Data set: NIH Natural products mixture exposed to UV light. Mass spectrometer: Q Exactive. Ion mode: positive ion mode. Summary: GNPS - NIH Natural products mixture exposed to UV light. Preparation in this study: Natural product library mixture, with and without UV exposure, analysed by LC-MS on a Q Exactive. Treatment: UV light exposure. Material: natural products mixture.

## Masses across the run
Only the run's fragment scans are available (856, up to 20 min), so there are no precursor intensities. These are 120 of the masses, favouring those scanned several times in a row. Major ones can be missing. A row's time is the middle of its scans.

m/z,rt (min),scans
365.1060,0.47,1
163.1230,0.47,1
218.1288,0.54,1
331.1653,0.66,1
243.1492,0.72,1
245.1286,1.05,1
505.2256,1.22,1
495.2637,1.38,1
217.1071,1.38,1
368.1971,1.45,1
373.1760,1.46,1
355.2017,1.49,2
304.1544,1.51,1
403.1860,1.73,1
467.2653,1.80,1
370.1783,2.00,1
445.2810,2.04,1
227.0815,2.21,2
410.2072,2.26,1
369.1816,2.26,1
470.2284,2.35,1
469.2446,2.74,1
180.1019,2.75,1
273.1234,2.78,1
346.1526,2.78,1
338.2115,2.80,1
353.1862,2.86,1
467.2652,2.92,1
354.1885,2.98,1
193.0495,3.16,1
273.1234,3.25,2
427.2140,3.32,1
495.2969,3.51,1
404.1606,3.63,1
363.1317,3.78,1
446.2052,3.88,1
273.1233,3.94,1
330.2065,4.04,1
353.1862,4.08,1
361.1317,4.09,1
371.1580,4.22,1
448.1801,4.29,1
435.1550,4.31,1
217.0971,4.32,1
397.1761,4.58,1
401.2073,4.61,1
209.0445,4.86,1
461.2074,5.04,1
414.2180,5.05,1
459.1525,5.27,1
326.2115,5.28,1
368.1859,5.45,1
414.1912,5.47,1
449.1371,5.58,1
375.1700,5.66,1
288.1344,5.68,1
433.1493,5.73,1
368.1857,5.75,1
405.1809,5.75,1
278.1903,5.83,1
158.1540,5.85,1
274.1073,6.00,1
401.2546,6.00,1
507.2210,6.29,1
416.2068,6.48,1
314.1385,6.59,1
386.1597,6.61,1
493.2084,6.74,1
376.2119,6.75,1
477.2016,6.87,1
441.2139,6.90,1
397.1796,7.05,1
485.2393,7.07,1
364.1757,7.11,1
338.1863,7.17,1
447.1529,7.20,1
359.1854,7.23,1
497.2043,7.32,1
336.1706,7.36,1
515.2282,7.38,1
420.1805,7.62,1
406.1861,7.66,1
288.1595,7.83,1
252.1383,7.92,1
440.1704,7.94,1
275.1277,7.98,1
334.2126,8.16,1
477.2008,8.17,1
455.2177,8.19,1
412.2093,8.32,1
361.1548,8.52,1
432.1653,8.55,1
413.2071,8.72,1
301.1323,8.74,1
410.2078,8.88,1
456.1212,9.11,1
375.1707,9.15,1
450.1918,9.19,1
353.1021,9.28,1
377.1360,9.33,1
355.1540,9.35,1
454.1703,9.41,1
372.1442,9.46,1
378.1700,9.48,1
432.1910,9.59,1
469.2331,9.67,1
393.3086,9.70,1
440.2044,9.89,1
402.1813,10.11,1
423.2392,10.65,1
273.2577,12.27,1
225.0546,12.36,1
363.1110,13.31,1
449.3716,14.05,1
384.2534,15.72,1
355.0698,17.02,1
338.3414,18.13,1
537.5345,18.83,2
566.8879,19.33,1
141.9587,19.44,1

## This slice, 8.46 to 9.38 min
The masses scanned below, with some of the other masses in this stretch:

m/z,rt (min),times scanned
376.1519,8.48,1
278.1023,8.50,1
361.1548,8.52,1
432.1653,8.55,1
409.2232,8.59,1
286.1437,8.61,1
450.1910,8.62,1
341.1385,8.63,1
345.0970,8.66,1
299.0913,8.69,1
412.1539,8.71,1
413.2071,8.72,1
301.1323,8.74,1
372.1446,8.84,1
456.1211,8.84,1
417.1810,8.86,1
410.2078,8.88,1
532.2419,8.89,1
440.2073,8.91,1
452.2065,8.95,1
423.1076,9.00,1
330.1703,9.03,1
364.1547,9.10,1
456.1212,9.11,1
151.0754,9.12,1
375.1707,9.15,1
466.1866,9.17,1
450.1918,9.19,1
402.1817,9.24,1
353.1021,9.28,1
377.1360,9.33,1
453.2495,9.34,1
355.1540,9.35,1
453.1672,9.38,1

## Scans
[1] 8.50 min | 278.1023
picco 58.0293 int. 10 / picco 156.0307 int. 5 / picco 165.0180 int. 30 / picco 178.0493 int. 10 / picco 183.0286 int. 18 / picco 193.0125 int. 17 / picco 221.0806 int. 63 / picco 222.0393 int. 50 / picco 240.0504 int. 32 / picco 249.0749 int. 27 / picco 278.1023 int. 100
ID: Ion C14H16NO5+, likely [M+H]+ of C14H15NO5; structure open.
Candidates for C14H15NO5 [M+H]+, with the chance of each: C=NC(=O)COc1cc(O)c2c(c1)OC(C)(C)CC2=O (in silico): 14%; none of these: 86%
Assigned peaks: 58.0293: C2H4NO+; 165.0180: C8H5O4+; 178.0493: C9H8NO3+; 183.0286: C8H7O5+ loss of C6H9N; 193.0125: C9H5O5+ loss of C5H11N; 221.0806: C12H13O4+ loss of C2H3NO; 222.0393: C10H8NO5+ loss of C4H8; 249.0749: C13H13O5+ loss of CH3N; 278.1023: precursor

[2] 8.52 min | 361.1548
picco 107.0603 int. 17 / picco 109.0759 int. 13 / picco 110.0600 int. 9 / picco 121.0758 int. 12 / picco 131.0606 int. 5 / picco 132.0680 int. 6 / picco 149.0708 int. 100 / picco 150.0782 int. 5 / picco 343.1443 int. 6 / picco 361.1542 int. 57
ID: Ion C22H21N2O3+, likely [M+H]+ of C22H20N2O3; structure open.
Assigned peaks: 107.0603: C6H7N2+; 109.0759: C6H9N2+; 110.0600: C6H8NO+; 121.0758: C7H9N2+; 131.0606: C8H7N2+; 149.0708: C8H9N2O+; 343.1443: C22H19N2O2+ loss of H2O; 361.1542: precursor

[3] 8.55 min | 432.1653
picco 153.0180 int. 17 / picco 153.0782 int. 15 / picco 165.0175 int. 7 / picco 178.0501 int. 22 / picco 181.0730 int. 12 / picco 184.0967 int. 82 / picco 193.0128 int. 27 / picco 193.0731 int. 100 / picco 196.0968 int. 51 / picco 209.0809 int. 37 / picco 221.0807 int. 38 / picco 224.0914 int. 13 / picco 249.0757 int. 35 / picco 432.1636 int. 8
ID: Ion formula C22H26NO8+; adduct and structure open.
Assigned peaks: 153.0180: C7H5O4+; 153.0782: C8H11NO2+•; 165.0175: C8H5O4+; 178.0501: C9H8NO3+; 181.0730: C9H11NO3+•; 184.0967: C9H14NO3+; 193.0128: C9H5O5+; 193.0731: C10H11NO3+•; 196.0968: C10H14NO3+; 209.0809: C11H13O4+; 221.0807: C12H13O4+; 224.0914: C11H14NO4+; 249.0757: C13H13O5+; 432.1636: precursor

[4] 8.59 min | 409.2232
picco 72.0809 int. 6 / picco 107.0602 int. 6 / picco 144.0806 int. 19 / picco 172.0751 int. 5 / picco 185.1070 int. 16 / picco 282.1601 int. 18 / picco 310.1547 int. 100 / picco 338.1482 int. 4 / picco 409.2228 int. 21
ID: CC(C)C(C(=O)N1CCCC1)N1C(=O)N2CCc3c([nH]c4ccccc34)C2(C)C1=O or a close isomer (C23H28N4O3, [M+H]+).
Assigned peaks: 72.0809: C4H10N+; 107.0602: C6H7N2+; 144.0806: C10H10N+; 172.0751: C11H10NO+; 185.1070: C12H13N2+; 282.1601: C17H20N3O+; 310.1547: C18H20N3O2+ loss of C5H9NO; 409.2228: precursor

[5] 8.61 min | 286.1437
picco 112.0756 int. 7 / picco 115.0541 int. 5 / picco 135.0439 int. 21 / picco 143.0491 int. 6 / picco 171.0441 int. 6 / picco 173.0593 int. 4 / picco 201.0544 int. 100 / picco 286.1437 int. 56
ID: Neutral formula C17H19NO3 ([M+H]+); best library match Piperine, SMILES O=C(C=CC=Cc1ccc2c(c1)OCO2)N1CCCCC1.
Assigned peaks: 112.0756: C6H10NO+ (piece *C(=O)N1CCCCC1); 115.0541: C9H7+; 135.0439: C8H7O2+; 143.0491: C10H7O+; 171.0441: C11H7O2+; 173.0593: C11H9O2+ (piece *C=CC=Cc1ccc2c(c1)OCO2); 201.0544: C12H9O3+ (piece *C(=O)C=CC=Cc1ccc2c(c1)OCO2); 286.1437: precursor

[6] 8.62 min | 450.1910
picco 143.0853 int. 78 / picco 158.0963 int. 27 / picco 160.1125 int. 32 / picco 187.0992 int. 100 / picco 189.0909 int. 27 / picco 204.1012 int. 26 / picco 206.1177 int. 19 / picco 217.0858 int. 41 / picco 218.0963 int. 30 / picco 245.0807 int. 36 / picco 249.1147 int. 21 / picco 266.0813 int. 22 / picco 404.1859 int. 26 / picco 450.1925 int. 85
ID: [M+H]+ of C26H27NO6; probably Cc1c(C)c2ccc(OCC(=O)N3CCC(C(=O)O)(c4ccccc4)CC3)c(C)c2oc1=O or a near isomer.
Assigned peaks: 143.0853: C11H11+; 158.0963: C11H12N+; 160.1125: C11H14N+; 187.0992: C12H13NO+•; 189.0909: C12H13O2+; 204.1012: C12H14NO2+; 206.1177: C12H16NO2+; 217.0858: C13H13O3+; 218.0963: C16H12N+; 245.0807: C14H13O4+; 249.1147: C17H15NO+•; 266.0813: C16H12NO3+; 404.1859: C25H26NO4+ loss of CH2O2; 450.1925: precursor

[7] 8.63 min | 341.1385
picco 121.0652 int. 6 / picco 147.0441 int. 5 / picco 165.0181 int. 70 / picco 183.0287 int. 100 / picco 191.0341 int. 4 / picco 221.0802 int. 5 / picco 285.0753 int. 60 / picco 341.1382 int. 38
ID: Tentative: 8-Prenylnaringenin (C20H20O5, [M+H]+), CC(C)=CCc1c(O)cc(O)c2c1OC(c1ccc(O)cc1)CC2=O, or a close isomer.
Assigned peaks: 121.0652: C8H9O+; 147.0441: C9H7O2+; 165.0181: C8H5O4+; 183.0287: C8H7O5+; 191.0341: C10H7O4+; 221.0802: C12H13O4+; 285.0753: C16H13O5+ loss of C4H8; 341.1382: precursor

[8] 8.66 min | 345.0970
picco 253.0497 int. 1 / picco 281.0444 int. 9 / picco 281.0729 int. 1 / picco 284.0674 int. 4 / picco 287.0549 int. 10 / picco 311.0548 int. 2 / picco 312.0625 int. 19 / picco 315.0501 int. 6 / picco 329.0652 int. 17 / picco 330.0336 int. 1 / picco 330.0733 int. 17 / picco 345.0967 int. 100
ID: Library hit: santin; C18H16O7; [M+H]+; COc1ccc(-c2oc3cc(O)c(OC)c(O)c3c(=O)c2OC)cc1.
Assigned peaks: 253.0497: C15H9O4+ loss of C3H8O3; 281.0444: C16H9O5+; 284.0674: C16H12O5+•; 287.0549: C15H11O6+ loss of C3H6O; 311.0548: C17H11O6+; 312.0625: C17H12O6+•; 315.0501: C16H11O7+ loss of C2H6; 329.0652: C17H13O7+ loss of CH4; 330.0733: C17H14O7+•; 345.0967: precursor

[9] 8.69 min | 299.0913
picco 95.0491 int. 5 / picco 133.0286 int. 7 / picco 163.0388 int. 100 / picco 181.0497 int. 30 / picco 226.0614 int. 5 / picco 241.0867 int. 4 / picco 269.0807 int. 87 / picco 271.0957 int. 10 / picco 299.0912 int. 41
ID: Ion formula C17H15O5+; adduct and structure open.
Assigned peaks: 95.0491: C6H7O+; 133.0286: C8H5O2+; 163.0388: C9H7O3+; 181.0497: C9H9O4+; 241.0867: C15H13O3+ loss of C2H2O2; 269.0807: C16H13O4+ loss of CH2O; 271.0957: C16H15O4+ loss of CO; 299.0912: precursor

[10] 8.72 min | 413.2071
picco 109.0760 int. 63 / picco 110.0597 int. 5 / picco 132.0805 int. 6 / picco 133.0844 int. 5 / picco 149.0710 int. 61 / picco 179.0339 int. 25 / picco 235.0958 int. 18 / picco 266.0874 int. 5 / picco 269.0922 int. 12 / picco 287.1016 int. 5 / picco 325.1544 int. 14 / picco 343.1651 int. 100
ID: Formula only (level 4): C23H28N2O5, [M+H]+.
Assigned peaks: 109.0760: C6H9N2+; 110.0597: C6H8NO+; 132.0805: C9H10N+; 149.0710: C8H9N2O+; 179.0339: C9H7O4+; 235.0958: C13H15O4+; 269.0922: C15H13N2O3+; 287.1016: C15H15N2O4+; 325.1544: C19H21N2O3+ loss of C4H8O2; 343.1651: C19H23N2O4+ loss of C4H6O

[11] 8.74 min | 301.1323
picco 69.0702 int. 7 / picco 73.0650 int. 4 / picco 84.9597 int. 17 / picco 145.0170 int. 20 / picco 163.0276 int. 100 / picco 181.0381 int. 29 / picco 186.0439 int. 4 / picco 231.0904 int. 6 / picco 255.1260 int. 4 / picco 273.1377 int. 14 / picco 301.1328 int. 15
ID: Losses from the precursor: CO to 273.1377. Fragments with one fitting formula: 69.0702 C5H9+.

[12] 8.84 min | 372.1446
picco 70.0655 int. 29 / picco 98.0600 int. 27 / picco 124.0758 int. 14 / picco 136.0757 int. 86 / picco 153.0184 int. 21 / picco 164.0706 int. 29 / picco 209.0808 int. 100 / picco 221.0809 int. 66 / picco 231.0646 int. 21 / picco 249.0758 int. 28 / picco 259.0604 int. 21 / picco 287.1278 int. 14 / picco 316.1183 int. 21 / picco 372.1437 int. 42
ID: [M+H]+ of C20H21NO6; probably COc1cccc(NC(=O)COc2cc(O)c3c(c2)OC(C)(C)CC3=O)c1 or a near isomer.
Candidates for C20H21NO6 [M+H]+, with the chance of each: COc1cccc(NC(=O)COc2cc(O)c3c(c2)OC(C)(C)CC3=O)c1: 10%; COc1ccc(NC(=O)COc2cc(O)c3c(c2)OC(C)(C)CC3=O)cc1: 7%; none of these: 83%
Assigned peaks: 70.0655: C4H8N+; 98.0600: C5H8NO+; 124.0758: C7H10NO+; 136.0757: C8H10NO+; 153.0184: C7H5O4+; 164.0706: C9H10NO2+; 209.0808: C11H13O4+; 221.0809: C12H13O4+; 231.0646: C13H11O4+; 249.0758: C13H13O5+; 259.0604: C14H11O5+; 287.1278: C17H19O4+ loss of C3H3NO2; 316.1183: C17H18NO5+ loss of C3H4O; 372.1437: precursor

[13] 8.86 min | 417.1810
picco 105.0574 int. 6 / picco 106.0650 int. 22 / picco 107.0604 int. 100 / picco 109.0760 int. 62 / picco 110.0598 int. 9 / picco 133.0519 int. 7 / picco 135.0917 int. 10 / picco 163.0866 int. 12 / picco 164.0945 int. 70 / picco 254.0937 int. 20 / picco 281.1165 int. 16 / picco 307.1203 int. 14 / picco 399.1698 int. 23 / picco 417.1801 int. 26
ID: Ion C25H25N2O4+, likely [M+H]+ of C25H24N2O4; structure open.
Assigned peaks: 106.0650: C7H8N+; 107.0604: C6H7N2+; 109.0760: C6H9N2+; 110.0598: C6H8NO+; 135.0917: C8H11N2+; 163.0866: C9H11N2O+; 164.0945: C9H12N2O+•; 254.0937: C16H14O3+•; 281.1165: C18H17O3+; 307.1203: C19H17NO3+•; 399.1698: C25H23N2O3+ loss of H2O; 417.1801: precursor

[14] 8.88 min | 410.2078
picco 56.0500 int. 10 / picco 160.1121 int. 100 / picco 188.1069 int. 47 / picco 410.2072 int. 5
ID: Ion C23H28N3O4+, likely [M+H]+ of C23H27N3O4; structure open.
Assigned peaks: 56.0500: C3H6N+; 160.1121: C11H14N+; 188.1069: C12H14NO+; 410.2072: precursor

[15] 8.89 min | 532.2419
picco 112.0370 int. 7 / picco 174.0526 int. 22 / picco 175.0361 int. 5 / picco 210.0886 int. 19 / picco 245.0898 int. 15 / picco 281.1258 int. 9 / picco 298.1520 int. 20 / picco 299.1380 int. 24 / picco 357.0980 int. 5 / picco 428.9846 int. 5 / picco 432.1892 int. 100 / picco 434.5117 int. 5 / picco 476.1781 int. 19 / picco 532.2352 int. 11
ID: [M+Na]+ of C28H35N3O6; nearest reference CC(NC(=O)C1(c2ccccc2)CCN(C(=O)OC(C)(C)C)CC1)C(=O)NC(C(=O)O)c1ccccc1, or a close isomer.
Assigned peaks: 112.0370: C3H7NNaO2+; 174.0526: C8H9NNaO2+; 210.0886: C12H13NNaO+; 245.0898: C11H14N2NaO3+; 281.1258: C15H18N2NaO2+; 298.1520: C15H21N3NaO2+; 299.1380: C17H19N2O3+; 432.1892: C23H27N3NaO4+; 476.1781: C24H27N3NaO6+ loss of C4H8

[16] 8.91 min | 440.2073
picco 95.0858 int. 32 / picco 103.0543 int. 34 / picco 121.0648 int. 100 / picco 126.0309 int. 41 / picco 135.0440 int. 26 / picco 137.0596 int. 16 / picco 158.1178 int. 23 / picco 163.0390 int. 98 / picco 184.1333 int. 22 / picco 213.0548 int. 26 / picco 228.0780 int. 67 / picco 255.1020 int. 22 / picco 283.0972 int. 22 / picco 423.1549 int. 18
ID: Ion C25H30NO6+, likely [M+H]+ of C25H29NO6; structure open.
Assigned peaks: 95.0858: C7H11+; 103.0543: C8H7+; 121.0648: C8H9O+; 126.0309: C6H6O3+•; 135.0440: C8H7O2+; 137.0596: C8H9O2+; 158.1178: C8H16NO2+; 163.0390: C9H7O3+; 184.1333: C10H18NO2+; 213.0548: C13H9O3+; 228.0780: C14H12O3+•; 255.1020: C16H15O3+; 283.0972: C17H15O4+

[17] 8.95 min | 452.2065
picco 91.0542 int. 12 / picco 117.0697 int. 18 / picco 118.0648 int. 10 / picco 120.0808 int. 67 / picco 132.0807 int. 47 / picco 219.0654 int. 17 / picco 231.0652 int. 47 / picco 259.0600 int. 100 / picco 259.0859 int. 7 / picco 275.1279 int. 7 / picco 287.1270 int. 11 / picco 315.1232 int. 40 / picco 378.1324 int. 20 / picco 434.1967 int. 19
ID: C26H29NO6, [M+H]+: Cc1c(C)c2c(OCC(=O)NCC(O)c3ccccc3)cc3c(c2oc1=O)CCC(C)(C)O3 or an isomer (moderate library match).
Assigned peaks: 117.0697: C9H9+; 118.0648: C8H8N+; 120.0808: C8H10N+; 132.0807: C9H10N+; 219.0654: C12H11O4+; 231.0652: C13H11O4+; 259.0600: C14H11O5+; 275.1279: C16H19O4+; 287.1270: C17H19O4+; 315.1232: C18H19O5+; 378.1324: C22H20NO5+ loss of C4H10O; 434.1967: C26H28NO5+ loss of H2O

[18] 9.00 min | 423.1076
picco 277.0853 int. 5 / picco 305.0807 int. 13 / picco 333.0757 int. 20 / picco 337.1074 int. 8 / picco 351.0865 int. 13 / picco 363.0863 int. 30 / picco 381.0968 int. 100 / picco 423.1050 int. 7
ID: Ion formula C23H19O8+; adduct and structure open.
Assigned peaks: 277.0853: C18H13O3+; 305.0807: C19H13O4+; 333.0757: C20H13O5+ loss of C3H6O3; 337.1074: C20H17O5+ loss of C3H2O3; 351.0865: C20H15O6+ loss of C3H4O2; 363.0863: C21H15O6+ loss of C2H4O2; 381.0968: C21H17O7+ loss of C2H2O; 423.1050: precursor

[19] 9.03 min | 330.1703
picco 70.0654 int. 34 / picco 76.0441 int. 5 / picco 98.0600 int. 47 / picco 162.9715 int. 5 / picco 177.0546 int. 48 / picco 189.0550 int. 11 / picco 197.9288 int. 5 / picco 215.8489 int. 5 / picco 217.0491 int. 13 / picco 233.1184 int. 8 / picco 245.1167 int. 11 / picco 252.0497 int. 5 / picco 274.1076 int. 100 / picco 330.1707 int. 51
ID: Ion formula C19H24NO4+; adduct and structure open.
Assigned peaks: 70.0654: C4H8N+; 98.0600: C5H8NO+; 177.0546: C10H9O3+; 189.0550: C11H9O3+; 217.0491: C12H9O4+; 245.1167: C15H17O3+ loss of C4H7NO; 274.1076: C15H16NO4+ loss of C4H8; 330.1707: precursor

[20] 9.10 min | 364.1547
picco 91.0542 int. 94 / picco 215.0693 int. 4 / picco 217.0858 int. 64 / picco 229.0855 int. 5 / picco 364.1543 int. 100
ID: Best ion formula, uncertain: C22H22NO4+.
Assigned peaks: 91.0542: C7H7+; 215.0693: C13H11O3+; 217.0858: C13H13O3+; 229.0855: C14H13O3+; 364.1543: precursor

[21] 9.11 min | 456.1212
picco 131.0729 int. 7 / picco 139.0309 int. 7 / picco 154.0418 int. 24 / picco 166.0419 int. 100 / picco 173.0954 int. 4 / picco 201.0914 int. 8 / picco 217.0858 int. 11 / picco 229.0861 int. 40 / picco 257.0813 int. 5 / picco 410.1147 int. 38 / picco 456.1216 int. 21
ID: Level 3: C24H22ClNO6 | [M+H]+ | O=C(COc1ccc2c3c(c(=O)oc2c1)CCCC3)NC(Cc1ccc(Cl)cc1)C(=O)O or isomer.
Assigned peaks: 139.0309: C8H8Cl+; 154.0418: C8H9ClN+; 166.0419: C9H9ClN+; 173.0954: C12H13O+; 201.0914: C13H13O2+; 217.0858: C13H13O3+; 229.0861: C14H13O3+; 257.0813: C15H13O4+; 410.1147: C23H21ClNO4+ loss of CH2O2; 456.1216: precursor

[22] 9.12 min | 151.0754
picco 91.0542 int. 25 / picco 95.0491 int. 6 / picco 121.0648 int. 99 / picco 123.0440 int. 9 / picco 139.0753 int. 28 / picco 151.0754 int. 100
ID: Ion formula C9H11O2+; adduct and structure open.
Assigned peaks: 91.0542: C7H7+ loss of C2H4O2; 95.0491: C6H7O+ loss of C3H4O; 121.0648: C8H9O+ loss of CH2O; 123.0440: C7H7O2+ loss of C2H4

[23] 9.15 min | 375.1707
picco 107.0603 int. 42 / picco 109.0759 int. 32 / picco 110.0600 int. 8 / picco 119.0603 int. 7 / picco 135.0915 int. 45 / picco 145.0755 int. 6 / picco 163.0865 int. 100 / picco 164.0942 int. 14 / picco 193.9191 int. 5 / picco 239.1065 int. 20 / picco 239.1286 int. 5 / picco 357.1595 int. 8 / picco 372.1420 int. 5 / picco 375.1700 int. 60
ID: Ion C23H23N2O3+, likely [M+H]+ of C23H22N2O3; structure open.
Assigned peaks: 107.0603: C6H7N2+; 109.0759: C6H9N2+; 110.0600: C6H8NO+; 119.0603: C7H7N2+; 135.0915: C8H11N2+; 145.0755: C9H9N2+; 163.0865: C9H11N2O+; 164.0942: C9H12N2O+•; 239.1065: C16H15O2+; 357.1595: C23H21N2O2+ loss of H2O; 375.1700: precursor

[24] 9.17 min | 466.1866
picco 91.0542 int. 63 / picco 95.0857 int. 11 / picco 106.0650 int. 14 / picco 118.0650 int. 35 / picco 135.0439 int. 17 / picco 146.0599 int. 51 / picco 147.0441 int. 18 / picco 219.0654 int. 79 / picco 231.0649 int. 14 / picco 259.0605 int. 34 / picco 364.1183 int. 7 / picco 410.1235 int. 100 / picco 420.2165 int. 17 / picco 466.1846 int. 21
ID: C26H27NO7, [M+H]+: O=C(COc1cc2c(c3oc(=O)c(C)c(C)c13)CCC(C)(C)O2)NC(C(=O)O)c1ccccc1 or an isomer (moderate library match).
Assigned peaks: 106.0650: C7H8N+; 118.0650: C8H8N+; 135.0439: C8H7O2+; 146.0599: C9H8NO+; 147.0441: C9H7O2+; 219.0654: C12H11O4+; 231.0649: C13H11O4+; 259.0605: C14H11O5+; 364.1183: C21H18NO5+; 410.1235: C22H20NO7+ loss of C4H8; 466.1846: precursor

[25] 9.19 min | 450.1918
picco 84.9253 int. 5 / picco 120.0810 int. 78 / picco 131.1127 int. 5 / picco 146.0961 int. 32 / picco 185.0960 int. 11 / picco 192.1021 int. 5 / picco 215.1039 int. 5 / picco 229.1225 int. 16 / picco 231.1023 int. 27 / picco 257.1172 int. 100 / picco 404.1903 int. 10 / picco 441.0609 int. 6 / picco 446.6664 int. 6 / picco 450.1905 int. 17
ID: [M+H]+ of C26H27NO6; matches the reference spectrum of Cc1c(OC(C)C(=O)NC(Cc2ccccc2)C(=O)O)ccc2c3c(c(=O)oc12)CCCC3.
Assigned peaks: 120.0810: C8H10N+ phenylalanine immonium; 146.0961: C10H12N+; 185.0960: C13H13O+; 192.1021: C11H14NO2+; 229.1225: C15H17O2+; 231.1023: C14H15O3+ (piece *Oc1ccc2c3c(c(=O)oc2c1C)CCCC3); 257.1172: C16H17O3+ (piece *C(C)Oc1ccc2c3c(c(=O)oc2c1C)CCCC3); 450.1905: precursor

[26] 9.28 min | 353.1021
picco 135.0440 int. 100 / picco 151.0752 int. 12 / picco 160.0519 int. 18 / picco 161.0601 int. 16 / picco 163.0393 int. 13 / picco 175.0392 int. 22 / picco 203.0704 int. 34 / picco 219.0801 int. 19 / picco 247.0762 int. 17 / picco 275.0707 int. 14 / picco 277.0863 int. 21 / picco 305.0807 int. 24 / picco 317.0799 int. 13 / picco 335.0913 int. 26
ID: [M+H]+ of C20H16O6; a weak lead is Savinin, O=C1OCC(Cc2ccc3c(c2)OCO3)C1=Cc1ccc2c(c1)OCO2 or something close to it.
Candidates, with the chance of each: Savinin, O=C1OCC(Cc2ccc3c(c2)OCO3)C1=Cc1ccc2c(c1)OCO2 as [M+H]+: 45%; O=C1OCC(Cc2ccc3c(c2)OCO3)C1=Cc1cccc2c1OCO2 as [M+H]+: 10%; Parabenzlactone, O=C1OCC(C(O)c2ccc3c(c2)OCO3)C1Cc1ccc2c(c1)OCO2 as [M+H-H2O]+: 4%; Meridinol, O=C1OCC(Cc2ccc3c(c2)OCO3)C1(O)Cc1ccc2c(c1)OCO2 as [M+H-H2O]+: 3%; none of these: 38%
Assigned peaks: 135.0440: C8H7O2+; 151.0752: C9H11O2+; 160.0519: C10H8O2+•; 161.0601: C10H9O2+; 163.0393: C9H7O3+; 175.0392: C10H7O3+; 203.0704: C12H11O3+; 219.0801: C16H11O+; 247.0762: C17H11O2+; 275.0707: C18H11O3+ loss of C2H6O3; 277.0863: C18H13O3+ loss of C2H4O3; 305.0807: C19H13O4+ loss of CH4O2; 317.0799: C20H13O4+ loss of 2 H2O; 335.0913: C20H15O5+ loss of H2O

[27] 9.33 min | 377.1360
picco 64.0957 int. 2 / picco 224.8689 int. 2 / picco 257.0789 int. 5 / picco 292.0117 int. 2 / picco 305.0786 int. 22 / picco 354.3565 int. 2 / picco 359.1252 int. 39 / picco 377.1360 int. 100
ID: [M+Na]+ of C21H22O5; a weak lead is Xanthoangelol D, C=C(C)C(O)Cc1c(OC)ccc(C(=O)C=Cc2ccc(O)cc2)c1O or something close to it. This ion alone may not settle the call.
Assigned peaks: 257.0789: C13H14NaO4+; 305.0786: C17H14NaO4+ loss of C4H8O; 359.1252: C21H20NaO4+ loss of H2O; 377.1360: precursor

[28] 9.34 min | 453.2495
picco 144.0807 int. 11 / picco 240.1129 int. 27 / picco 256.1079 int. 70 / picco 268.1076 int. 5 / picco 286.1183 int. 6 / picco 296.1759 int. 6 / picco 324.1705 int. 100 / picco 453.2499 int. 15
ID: C25H32N4O4, [M+H]+: CC(C)CC(C(=O)NCC1CCCO1)N1C(=O)N2CCc3c([nH]c4ccccc34)C2(C)C1=O or an isomer (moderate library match).
Assigned peaks: 144.0807: C10H10N+; 240.1129: C14H14N3O+; 256.1079: C14H14N3O2+; 268.1076: C15H14N3O2+; 286.1183: C15H16N3O3+; 296.1759: C18H22N3O+; 324.1705: C19H22N3O2+; 453.2499: precursor

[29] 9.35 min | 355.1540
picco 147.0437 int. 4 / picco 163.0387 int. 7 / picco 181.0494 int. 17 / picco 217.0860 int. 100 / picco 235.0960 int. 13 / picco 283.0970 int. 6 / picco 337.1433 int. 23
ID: Elutes with scan 27, and the two masses fit one molecule, C21H22O5, as [M+Na]+ there and [M+H]+ here. The ion is then C21H23O5+.
Assigned peaks: 147.0437: C9H7O2+; 163.0387: C9H7O3+; 181.0494: C9H9O4+; 217.0860: C13H13O3+; 235.0960: C13H15O4+; 283.0970: C17H15O4+ loss of C4H8O; 337.1433: C21H21O4+ loss of H2O

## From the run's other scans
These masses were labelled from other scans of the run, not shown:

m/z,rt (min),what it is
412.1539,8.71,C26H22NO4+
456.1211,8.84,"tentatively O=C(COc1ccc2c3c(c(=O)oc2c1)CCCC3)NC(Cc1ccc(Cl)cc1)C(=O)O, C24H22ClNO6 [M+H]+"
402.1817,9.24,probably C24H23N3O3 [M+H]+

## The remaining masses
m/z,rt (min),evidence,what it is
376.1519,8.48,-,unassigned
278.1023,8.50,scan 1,probably C14H15NO5 [M+H]+
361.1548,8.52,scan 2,probably C22H20N2O3 [M+H]+
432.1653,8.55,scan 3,C22H26NO8+
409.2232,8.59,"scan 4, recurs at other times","CC(C)C(C(=O)N1CCCC1)N1C(=O)N2CCc3c([nH]c4ccccc34)C2(C)C1=O or an isomer, C23H28N4O3 [M+H]+ (perhaps background, or a peak's tail)"
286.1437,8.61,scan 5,"putatively Piperine, C17H19NO3 [M+H]+"
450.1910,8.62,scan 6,"likely Cc1c(C)c2ccc(OCC(=O)N3CCC(C(=O)O)(c4ccccc4)CC3)c(C)c2oc1=O or an isomer, C26H27NO6 [M+H]+"
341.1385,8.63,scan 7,"tentatively 8-Prenylnaringenin or an isomer, C20H20O5 [M+H]+"
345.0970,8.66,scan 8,"putatively santin, C18H16O7 [M+H]+"
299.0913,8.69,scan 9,C17H15O5+
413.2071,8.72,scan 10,probably C23H28N2O5 [M+H]+
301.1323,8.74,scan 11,unassigned
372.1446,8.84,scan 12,"likely COc1cccc(NC(=O)COc2cc(O)c3c(c2)OC(C)(C)CC3=O)c1 or an isomer, C20H21NO6 [M+H]+"
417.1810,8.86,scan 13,probably C25H24N2O4 [M+H]+
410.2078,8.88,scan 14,probably C23H27N3O4 [M+H]+
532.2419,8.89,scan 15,"tentatively CC(NC(=O)C1(c2ccccc2)CCN(C(=O)OC(C)(C)C)CC1)C(=O)NC(C(=O)O)c1ccccc1 or an isomer, C28H35N3O6 [M+Na]+"
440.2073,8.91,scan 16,probably C25H29NO6 [M+H]+
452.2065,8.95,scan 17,"tentatively Cc1c(C)c2c(OCC(=O)NCC(O)c3ccccc3)cc3c(c2oc1=O)CCC(C)(C)O3 or an isomer, C26H29NO6 [M+H]+"
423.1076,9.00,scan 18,C23H19O8+
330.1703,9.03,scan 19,C19H24NO4+
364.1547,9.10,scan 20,tentatively C22H22NO4+
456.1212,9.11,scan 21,"tentatively O=C(COc1ccc2c3c(c(=O)oc2c1)CCCC3)NC(Cc1ccc(Cl)cc1)C(=O)O or an isomer, C24H22ClNO6 [M+H]+"
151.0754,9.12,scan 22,C9H11O2+
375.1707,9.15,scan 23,probably C23H22N2O3 [M+H]+
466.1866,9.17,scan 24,"tentatively Cc1c(C)c2c(OCC(=O)NC(C(=O)O)c3ccccc3)cc3c(c2oc1=O)CCC(C)(C)O3 or an isomer, C26H27NO7 [M+H]+"
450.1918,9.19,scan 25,"putatively Cc1c(OC(C)C(=O)NC(Cc2ccccc2)C(=O)O)ccc2c3c(c(=O)oc12)CCCC3, C26H27NO6 [M+H]+"
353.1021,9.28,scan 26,"tentatively Savinin or an isomer, C20H16O6 [M+H]+"
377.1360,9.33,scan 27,"tentatively Xanthoangelol D or an isomer, C21H22O5 [M+Na]+"
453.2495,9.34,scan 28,"tentatively CC(C)CC(C(=O)NCC1CCCO1)N1C(=O)N2CCc3c([nH]c4ccccc34)C2(C)C1=O or an isomer, C25H32N4O4 [M+H]+"
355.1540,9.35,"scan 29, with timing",probably [M+H]+ of the molecule that gives 377.1360 (tentatively Xanthoangelol D or an isomer)
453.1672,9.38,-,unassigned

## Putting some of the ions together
- At 9.33 min, 2 masses probably come from one molecule, tentatively Xanthoangelol D or an isomer (C21H22O5): 377.1360 [M+Na]+ and 355.1540 [M+H]+.